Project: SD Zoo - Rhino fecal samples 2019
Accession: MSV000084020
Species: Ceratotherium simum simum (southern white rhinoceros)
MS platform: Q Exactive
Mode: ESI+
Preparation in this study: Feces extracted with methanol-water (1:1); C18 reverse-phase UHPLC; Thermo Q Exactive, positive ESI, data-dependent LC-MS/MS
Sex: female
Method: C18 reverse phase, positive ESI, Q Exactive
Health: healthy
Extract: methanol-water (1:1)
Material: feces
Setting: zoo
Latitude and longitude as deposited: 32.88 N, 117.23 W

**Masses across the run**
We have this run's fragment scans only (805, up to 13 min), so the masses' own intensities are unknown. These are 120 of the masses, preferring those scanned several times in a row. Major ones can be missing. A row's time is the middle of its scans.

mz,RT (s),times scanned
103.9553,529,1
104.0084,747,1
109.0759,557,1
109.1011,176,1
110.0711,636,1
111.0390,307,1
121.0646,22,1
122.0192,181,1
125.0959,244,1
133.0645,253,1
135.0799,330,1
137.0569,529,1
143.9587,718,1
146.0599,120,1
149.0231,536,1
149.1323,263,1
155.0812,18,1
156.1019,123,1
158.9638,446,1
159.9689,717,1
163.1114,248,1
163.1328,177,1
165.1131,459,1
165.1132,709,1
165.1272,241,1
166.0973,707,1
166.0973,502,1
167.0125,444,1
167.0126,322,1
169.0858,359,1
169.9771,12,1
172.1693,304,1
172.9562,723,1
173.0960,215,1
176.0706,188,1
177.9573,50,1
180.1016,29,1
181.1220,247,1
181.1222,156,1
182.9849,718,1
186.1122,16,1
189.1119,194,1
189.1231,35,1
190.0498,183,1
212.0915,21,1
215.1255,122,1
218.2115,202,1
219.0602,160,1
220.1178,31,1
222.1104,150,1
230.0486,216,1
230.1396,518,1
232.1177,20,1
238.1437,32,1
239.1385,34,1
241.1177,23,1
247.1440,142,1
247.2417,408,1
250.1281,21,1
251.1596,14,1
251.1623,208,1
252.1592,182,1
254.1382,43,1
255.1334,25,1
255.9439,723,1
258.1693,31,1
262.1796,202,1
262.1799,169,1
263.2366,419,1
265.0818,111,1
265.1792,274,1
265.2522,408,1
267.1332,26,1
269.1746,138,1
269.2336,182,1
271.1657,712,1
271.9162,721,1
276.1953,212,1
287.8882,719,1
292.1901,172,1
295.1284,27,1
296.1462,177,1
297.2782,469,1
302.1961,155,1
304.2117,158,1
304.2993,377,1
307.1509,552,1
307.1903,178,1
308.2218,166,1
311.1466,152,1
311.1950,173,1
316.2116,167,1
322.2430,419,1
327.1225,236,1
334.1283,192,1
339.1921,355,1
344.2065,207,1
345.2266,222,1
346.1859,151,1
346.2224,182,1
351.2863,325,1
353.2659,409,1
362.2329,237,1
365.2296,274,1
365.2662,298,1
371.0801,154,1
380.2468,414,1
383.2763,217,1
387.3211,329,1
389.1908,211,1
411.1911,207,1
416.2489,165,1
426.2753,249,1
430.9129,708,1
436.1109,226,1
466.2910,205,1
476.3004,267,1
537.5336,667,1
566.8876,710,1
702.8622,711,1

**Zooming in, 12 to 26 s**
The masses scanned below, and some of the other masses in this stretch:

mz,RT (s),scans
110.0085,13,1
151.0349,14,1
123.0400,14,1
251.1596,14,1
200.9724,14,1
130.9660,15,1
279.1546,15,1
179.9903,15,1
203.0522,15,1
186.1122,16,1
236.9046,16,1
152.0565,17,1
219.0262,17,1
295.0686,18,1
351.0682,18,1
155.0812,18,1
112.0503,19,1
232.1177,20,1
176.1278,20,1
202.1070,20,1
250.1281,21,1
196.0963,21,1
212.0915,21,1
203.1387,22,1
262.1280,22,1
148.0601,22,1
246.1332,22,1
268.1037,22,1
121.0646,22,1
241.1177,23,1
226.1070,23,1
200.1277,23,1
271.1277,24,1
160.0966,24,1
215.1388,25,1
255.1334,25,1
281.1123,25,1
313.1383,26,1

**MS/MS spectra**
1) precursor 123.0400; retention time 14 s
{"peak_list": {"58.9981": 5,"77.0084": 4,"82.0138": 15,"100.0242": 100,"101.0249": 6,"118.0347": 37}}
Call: Reads as magnesium adduct ion (MgC4H7N2O+). (p = 0.89)

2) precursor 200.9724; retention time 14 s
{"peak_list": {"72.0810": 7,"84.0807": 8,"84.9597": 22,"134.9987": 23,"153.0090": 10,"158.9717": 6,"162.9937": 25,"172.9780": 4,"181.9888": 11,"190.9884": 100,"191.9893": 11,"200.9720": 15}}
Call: Reads as magnesium adduct ion (MgC8H3NO2S+). (p = 0.62)

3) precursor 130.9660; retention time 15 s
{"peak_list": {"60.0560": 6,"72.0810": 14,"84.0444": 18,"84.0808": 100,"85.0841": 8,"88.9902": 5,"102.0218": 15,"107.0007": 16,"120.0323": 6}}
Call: Reads as iron adduct ion (FeC2H5NO2+). This scan alone may not settle the call. (p = 0.95)

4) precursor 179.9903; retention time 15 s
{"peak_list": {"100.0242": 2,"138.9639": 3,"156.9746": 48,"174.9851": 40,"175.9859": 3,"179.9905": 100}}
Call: Likely inorganic or metal-containing ion. (p = 0.80)

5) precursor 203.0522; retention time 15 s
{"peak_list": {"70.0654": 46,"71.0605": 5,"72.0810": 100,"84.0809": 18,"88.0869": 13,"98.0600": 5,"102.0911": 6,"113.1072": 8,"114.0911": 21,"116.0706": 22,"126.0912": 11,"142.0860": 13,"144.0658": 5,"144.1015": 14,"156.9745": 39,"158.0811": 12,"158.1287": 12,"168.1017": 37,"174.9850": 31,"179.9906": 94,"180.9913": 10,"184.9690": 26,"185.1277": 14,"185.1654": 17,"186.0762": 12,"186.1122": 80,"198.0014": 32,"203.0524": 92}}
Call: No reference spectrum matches. Formula: undetermined.

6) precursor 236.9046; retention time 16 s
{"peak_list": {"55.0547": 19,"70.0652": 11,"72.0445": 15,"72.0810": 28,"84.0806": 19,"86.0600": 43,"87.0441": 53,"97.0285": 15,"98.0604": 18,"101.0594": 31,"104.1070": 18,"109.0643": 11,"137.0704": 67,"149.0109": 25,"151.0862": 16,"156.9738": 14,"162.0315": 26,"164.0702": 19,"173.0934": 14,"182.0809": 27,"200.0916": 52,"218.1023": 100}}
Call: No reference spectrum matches. Formula: undetermined.

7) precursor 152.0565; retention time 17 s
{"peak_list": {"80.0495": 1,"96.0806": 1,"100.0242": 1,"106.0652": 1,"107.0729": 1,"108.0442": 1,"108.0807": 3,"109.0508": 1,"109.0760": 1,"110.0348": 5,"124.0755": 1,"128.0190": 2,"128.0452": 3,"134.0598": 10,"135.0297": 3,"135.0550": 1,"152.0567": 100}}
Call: Composition C5H6N5O+; not identified further.

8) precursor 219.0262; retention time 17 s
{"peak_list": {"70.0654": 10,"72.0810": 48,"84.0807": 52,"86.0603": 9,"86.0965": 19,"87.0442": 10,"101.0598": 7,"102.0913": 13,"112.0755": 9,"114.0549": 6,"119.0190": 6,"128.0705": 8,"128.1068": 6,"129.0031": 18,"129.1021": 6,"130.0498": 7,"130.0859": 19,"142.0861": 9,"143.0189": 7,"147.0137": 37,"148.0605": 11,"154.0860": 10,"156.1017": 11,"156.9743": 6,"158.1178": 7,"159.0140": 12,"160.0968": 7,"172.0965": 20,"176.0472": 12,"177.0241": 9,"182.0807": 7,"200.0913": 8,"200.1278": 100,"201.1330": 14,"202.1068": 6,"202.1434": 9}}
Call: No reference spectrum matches. Formula: undetermined. Small ions: 130.0498 C5H8NO3+, 114.0549 C5H8NO2+, 86.0603 C4H8NO+, 70.0654 C4H8N+.

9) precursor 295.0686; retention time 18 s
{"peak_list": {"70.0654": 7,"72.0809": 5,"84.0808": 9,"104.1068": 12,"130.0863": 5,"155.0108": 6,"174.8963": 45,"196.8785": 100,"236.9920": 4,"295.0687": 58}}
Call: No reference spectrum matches. Formula: undetermined. Small ions: 130.0863 C6H12NO2+, 104.1068 C5H14NO+, 84.0808 C5H10N+, 70.0654 C4H8N+.

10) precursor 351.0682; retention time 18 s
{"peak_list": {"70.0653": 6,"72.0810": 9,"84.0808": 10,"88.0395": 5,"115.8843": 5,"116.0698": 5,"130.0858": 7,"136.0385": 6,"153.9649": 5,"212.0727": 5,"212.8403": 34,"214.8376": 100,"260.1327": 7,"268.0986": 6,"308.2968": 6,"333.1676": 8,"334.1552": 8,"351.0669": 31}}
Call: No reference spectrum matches. Formula: undetermined. Small ions: 130.0858 C6H12NO2+, 88.0395 C3H6NO2+, 84.0808 C5H10N+, 72.0810 C4H10N+, 70.0653 C4H8N+.

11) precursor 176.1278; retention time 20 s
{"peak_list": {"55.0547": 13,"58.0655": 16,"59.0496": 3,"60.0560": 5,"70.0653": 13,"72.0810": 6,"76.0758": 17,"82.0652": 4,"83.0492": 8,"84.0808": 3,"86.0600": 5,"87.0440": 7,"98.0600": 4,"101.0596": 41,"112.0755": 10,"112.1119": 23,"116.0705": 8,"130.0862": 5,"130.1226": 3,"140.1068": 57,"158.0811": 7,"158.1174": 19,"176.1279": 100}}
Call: [M+H]+ of C8H17NO3; best candidate, uncertain: 5-(2-hydroxypropylamino)pentanoic acid, CC(O)CNCCCCC(=O)O. (p = 0.62).
Annotated peaks:
- m/z 176.1279 C8H18NO3+ (precursor)
- m/z 158.1174 C8H16NO2+ (loss of H2O)
- m/z 140.1068 C8H14NO+ (loss of 2 H2O)
- m/z 130.1226 C7H16NO+ (loss of CH2O2)
- m/z 130.0862 C6H12NO2+ (loss of C2H6O)
- m/z 116.0705 C5H10NO2+ (loss of C3H8O)
- m/z 112.1119 C7H14N+ (loss of CH2O2 + H2O)
- m/z 112.0755 C6H10NO+
- m/z 101.0596 C5H9O2+ (loss of C3H9NO)
- m/z 98.0600 C5H8NO+
- m/z 87.0440 C4H7O2+ (loss of C4H11NO)
- m/z 86.0600 C4H8NO+ (loss of C4H10O2)
- m/z 84.0808 C5H10N+ (loss of C3H8O3)
- m/z 83.0492 C5H7O+
- m/z 82.0652 C5H8N+
- m/z 76.0758 C3H10NO+
- m/z 72.0810 C4H10N+
- m/z 70.0653 C4H8N+
- m/z 59.0496 C3H7O+
- m/z 58.0655 C3H8N+
- m/z 55.0547 C4H7+
Candidates for C8H17NO3 [M+H]+, with the chance of each:
- 0.62 5-(2-hydroxypropylamino)pentanoic acid, CC(O)CNCCCCC(=O)O
- 0.09 5-(3-hydroxypropylamino)pentanoic acid, O=C(O)CCCCNCCCO
- 0.29 other

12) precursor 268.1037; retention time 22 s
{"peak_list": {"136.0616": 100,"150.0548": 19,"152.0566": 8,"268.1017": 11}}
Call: [M+H]+ of C10H13N5O4, probably Adenosine, Nc1ncnc2c1ncn2C1OC(CO)C(O)C1O. (p = 0.76). Likely class: Purine nucleosides.
Annotated peaks:
- m/z 268.1017 C10H14N5O4+ (precursor)
- m/z 152.0566 C5H6N5O+
- m/z 150.0548 C8H8NO2+
- m/z 136.0616 C5H6N5+ protonated adenine
Candidates for C10H13N5O4 [M+H]+, with the chance of each:
- 0.76 Adenosine, Nc1ncnc2c1ncn2C1OC(CO)C(O)C1O
- 0.24 other

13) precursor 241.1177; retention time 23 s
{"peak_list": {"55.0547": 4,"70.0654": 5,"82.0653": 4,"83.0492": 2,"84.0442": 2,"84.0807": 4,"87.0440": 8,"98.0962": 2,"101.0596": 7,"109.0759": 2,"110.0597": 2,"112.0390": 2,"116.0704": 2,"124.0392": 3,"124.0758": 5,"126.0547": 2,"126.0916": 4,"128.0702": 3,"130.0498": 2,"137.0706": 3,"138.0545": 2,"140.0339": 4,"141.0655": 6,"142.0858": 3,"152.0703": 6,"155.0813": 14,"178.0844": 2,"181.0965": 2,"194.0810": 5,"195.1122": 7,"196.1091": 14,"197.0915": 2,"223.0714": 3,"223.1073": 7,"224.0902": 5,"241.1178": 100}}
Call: Composition C11H17N2O4+; not identified further. (p = 0.91).
Annotated peaks:
- m/z 241.1178 C11H17N2O4+ (precursor)
- m/z 223.1073 C11H15N2O3+ (loss of H2O)
- m/z 197.0915 C9H13N2O3+ (loss of C2H4O)
- m/z 195.1122 C10H15N2O2+ (loss of CH2O2)
- m/z 194.0810 C10H12NO3+ (loss of CH5NO)
- m/z 181.0965 C9H13N2O2+ (loss of C2H4O2)
- m/z 155.0813 C7H11N2O2+ (loss of C4H6O2)
- m/z 152.0703 C8H10NO2+ (loss of C3H7NO2)
- m/z 142.0858 C7H12NO2+ (loss of C4H5NO2)
- m/z 141.0655 C6H9N2O2+
- m/z 140.0339 C6H6NO3+
- m/z 138.0545 C7H8NO2+
- m/z 137.0706 C7H9N2O+
- m/z 130.0498 C5H8NO3+
- m/z 128.0702 C6H10NO2+
- m/z 126.0916 C7H12NO+
- m/z 126.0547 C6H8NO2+
- m/z 124.0758 C7H10NO+
- m/z 124.0392 C6H6NO2+
- m/z 116.0704 C5H10NO2+
- m/z 112.0390 C5H6NO2+
- m/z 110.0597 C6H8NO+
- m/z 109.0759 C6H9N2+
- m/z 101.0596 C5H9O2+
- m/z 98.0962 C6H12N+
- m/z 87.0440 C4H7O2+
- m/z 84.0807 C5H10N+
- m/z 84.0442 C4H6NO+
- m/z 83.0492 C5H7O+
- m/z 82.0653 C5H8N+
- m/z 70.0654 C4H8N+
- m/z 55.0547 C4H7+

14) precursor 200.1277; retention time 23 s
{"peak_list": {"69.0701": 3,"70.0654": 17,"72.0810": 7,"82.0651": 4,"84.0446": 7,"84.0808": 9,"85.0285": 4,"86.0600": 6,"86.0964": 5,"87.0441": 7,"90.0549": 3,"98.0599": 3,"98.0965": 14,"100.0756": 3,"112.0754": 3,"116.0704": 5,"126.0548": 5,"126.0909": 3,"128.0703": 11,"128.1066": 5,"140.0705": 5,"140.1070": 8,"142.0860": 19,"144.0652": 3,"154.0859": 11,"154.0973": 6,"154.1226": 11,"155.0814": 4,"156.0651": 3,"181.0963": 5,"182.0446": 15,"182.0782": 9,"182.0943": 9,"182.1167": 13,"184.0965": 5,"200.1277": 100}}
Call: C10H18NO3+; most likely C10H17NO3 as [M+H]+. No structure assigned. (p = 0.73).
Annotated peaks:
- m/z 200.1277 C10H18NO3+ (precursor)
- m/z 184.0965 C9H14NO3+ (loss of CH4)
- m/z 182.1167 C10H16NO2+ (loss of H2O)
- m/z 182.0943 C10H14O3+•
- m/z 156.0651 C7H10NO3+ (loss of C3H8)
- m/z 154.1226 C9H16NO+ (loss of CH2O2)
- m/z 154.0859 C8H12NO2+ (loss of C2H6O)
- m/z 144.0652 C6H10NO3+ (loss of C4H8)
- m/z 142.0860 C7H12NO2+ (loss of C3H6O)
- m/z 140.1070 C8H14NO+ (loss of C2H4O2)
- m/z 140.0705 C7H10NO2+ (loss of C3H8O)
- m/z 128.1066 C7H14NO+ (loss of C3H4O2)
- m/z 128.0703 C6H10NO2+ (loss of C4H8O)
- m/z 126.0909 C7H12NO+ (loss of C3H6O2)
- m/z 126.0548 C6H8NO2+ (loss of C4H10O)
- m/z 116.0704 C5H10NO2+ (loss of C5H8O)
- m/z 112.0754 C6H10NO+ (loss of C4H8O2)
- m/z 100.0756 C5H10NO+
- m/z 98.0965 C6H12N+
- m/z 98.0599 C5H8NO+
- m/z 90.0549 C3H8NO2+
- m/z 87.0441 C4H7O2+
- m/z 86.0964 C5H12N+
- m/z 86.0600 C4H8NO+
- m/z 85.0285 C4H5O2+
- m/z 84.0808 C5H10N+
- m/z 84.0446 C4H6NO+
- m/z 82.0651 C5H8N+
- m/z 72.0810 C4H10N+
- m/z 70.0654 C4H8N+
- m/z 69.0701 C5H9+

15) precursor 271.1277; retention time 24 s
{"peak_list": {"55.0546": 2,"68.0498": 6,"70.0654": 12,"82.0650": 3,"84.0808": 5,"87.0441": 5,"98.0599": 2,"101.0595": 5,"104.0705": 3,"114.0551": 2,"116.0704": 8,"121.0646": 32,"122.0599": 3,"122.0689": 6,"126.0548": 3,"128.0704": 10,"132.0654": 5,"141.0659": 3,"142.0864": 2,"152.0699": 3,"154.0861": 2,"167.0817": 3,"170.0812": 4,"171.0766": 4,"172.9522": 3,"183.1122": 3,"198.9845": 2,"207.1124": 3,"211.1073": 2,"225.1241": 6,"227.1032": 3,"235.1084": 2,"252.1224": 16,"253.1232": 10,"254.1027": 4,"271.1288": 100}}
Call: Best ion formula, uncertain: C12H19N2O5+. (p = 0.77).
Annotated peaks:
- m/z 271.1288 C12H19N2O5+ (precursor)
- m/z 254.1027 C12H16NO5+ (loss of NH3)
- m/z 235.1084 C12H15N2O3+ (loss of 2 H2O)
- m/z 227.1032 C10H15N2O4+ (loss of C2H4O)
- m/z 225.1241 C11H17N2O3+ (loss of CH2O2)
- m/z 211.1073 C10H15N2O3+ (loss of C2H4O2)
- m/z 207.1124 C11H15N2O2+ (loss of CH2O2 + H2O)
- m/z 183.1122 C9H15N2O2+ (loss of C3H4O3)
- m/z 171.0766 C7H11N2O3+
- m/z 170.0812 C8H12NO3+
- m/z 167.0817 C8H11N2O2+
- m/z 154.0861 C8H12NO2+
- m/z 152.0699 C8H10NO2+
- m/z 142.0864 C7H12NO2+
- m/z 141.0659 C6H9N2O2+
- m/z 132.0654 C5H10NO3+
- m/z 128.0704 C6H10NO2+
- m/z 126.0548 C6H8NO2+
- m/z 122.0599 C7H8NO+
- m/z 121.0646 C8H9O+
- m/z 116.0704 C5H10NO2+
- m/z 114.0551 C5H8NO2+
- m/z 104.0705 C4H10NO2+
- m/z 101.0595 C5H9O2+
- m/z 98.0599 C5H8NO+
- m/z 87.0441 C4H7O2+
- m/z 84.0808 C5H10N+
- m/z 82.0650 C5H8N+
- m/z 70.0654 C4H8N+
- m/z 68.0498 C4H6N+
- m/z 55.0546 C4H7+

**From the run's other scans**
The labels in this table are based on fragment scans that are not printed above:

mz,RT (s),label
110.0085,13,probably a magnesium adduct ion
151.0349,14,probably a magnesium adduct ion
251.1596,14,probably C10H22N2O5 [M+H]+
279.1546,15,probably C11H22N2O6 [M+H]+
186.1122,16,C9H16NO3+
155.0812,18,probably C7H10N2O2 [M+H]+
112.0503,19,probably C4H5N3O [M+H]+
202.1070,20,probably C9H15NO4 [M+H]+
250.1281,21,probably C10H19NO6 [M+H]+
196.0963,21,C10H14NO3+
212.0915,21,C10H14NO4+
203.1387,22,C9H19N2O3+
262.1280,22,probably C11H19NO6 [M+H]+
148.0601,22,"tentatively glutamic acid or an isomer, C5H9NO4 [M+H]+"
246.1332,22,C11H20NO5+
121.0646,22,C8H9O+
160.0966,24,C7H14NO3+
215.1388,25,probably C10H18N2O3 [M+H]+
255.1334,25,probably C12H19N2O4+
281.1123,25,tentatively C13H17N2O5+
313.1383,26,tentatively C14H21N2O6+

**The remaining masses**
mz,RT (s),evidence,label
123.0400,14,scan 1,probably a magnesium adduct ion
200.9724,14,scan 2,probably a magnesium adduct ion
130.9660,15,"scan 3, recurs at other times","probably an iron adduct ion (perhaps background, or a peak's tail)"
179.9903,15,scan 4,probably an inorganic or metal-containing ion
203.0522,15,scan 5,not assigned
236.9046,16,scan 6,not assigned
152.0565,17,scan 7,probably C5H6N5O+
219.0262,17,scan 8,not assigned
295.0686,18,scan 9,not assigned
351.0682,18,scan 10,not assigned
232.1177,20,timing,probably [M+H-H2O]+ of the molecule that gives 250.1281 (C10H19NO6)
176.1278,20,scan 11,"tentatively 5-(2-hydroxypropylamino)pentanoic acid, C8H17NO3 [M+H]+"
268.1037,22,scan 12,"likely Adenosine, C10H13N5O4 [M+H]+"
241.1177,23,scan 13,C11H17N2O4+
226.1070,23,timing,probably [M+H-2H2O]+ of the molecule that gives 262.1280 (C11H19NO6)
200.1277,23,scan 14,probably C10H17NO3 [M+H]+
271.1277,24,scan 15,tentatively C12H19N2O5+

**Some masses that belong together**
- At 21 s, 2 masses probably come from one molecule, C10H19NO6: 250.1281 [M+H]+ and 232.1177 [M+H-H2O]+.
- At 22 s, 2 masses probably come from one molecule, C11H19NO6: 262.1280 [M+H]+ and 226.1070 [M+H-2H2O]+.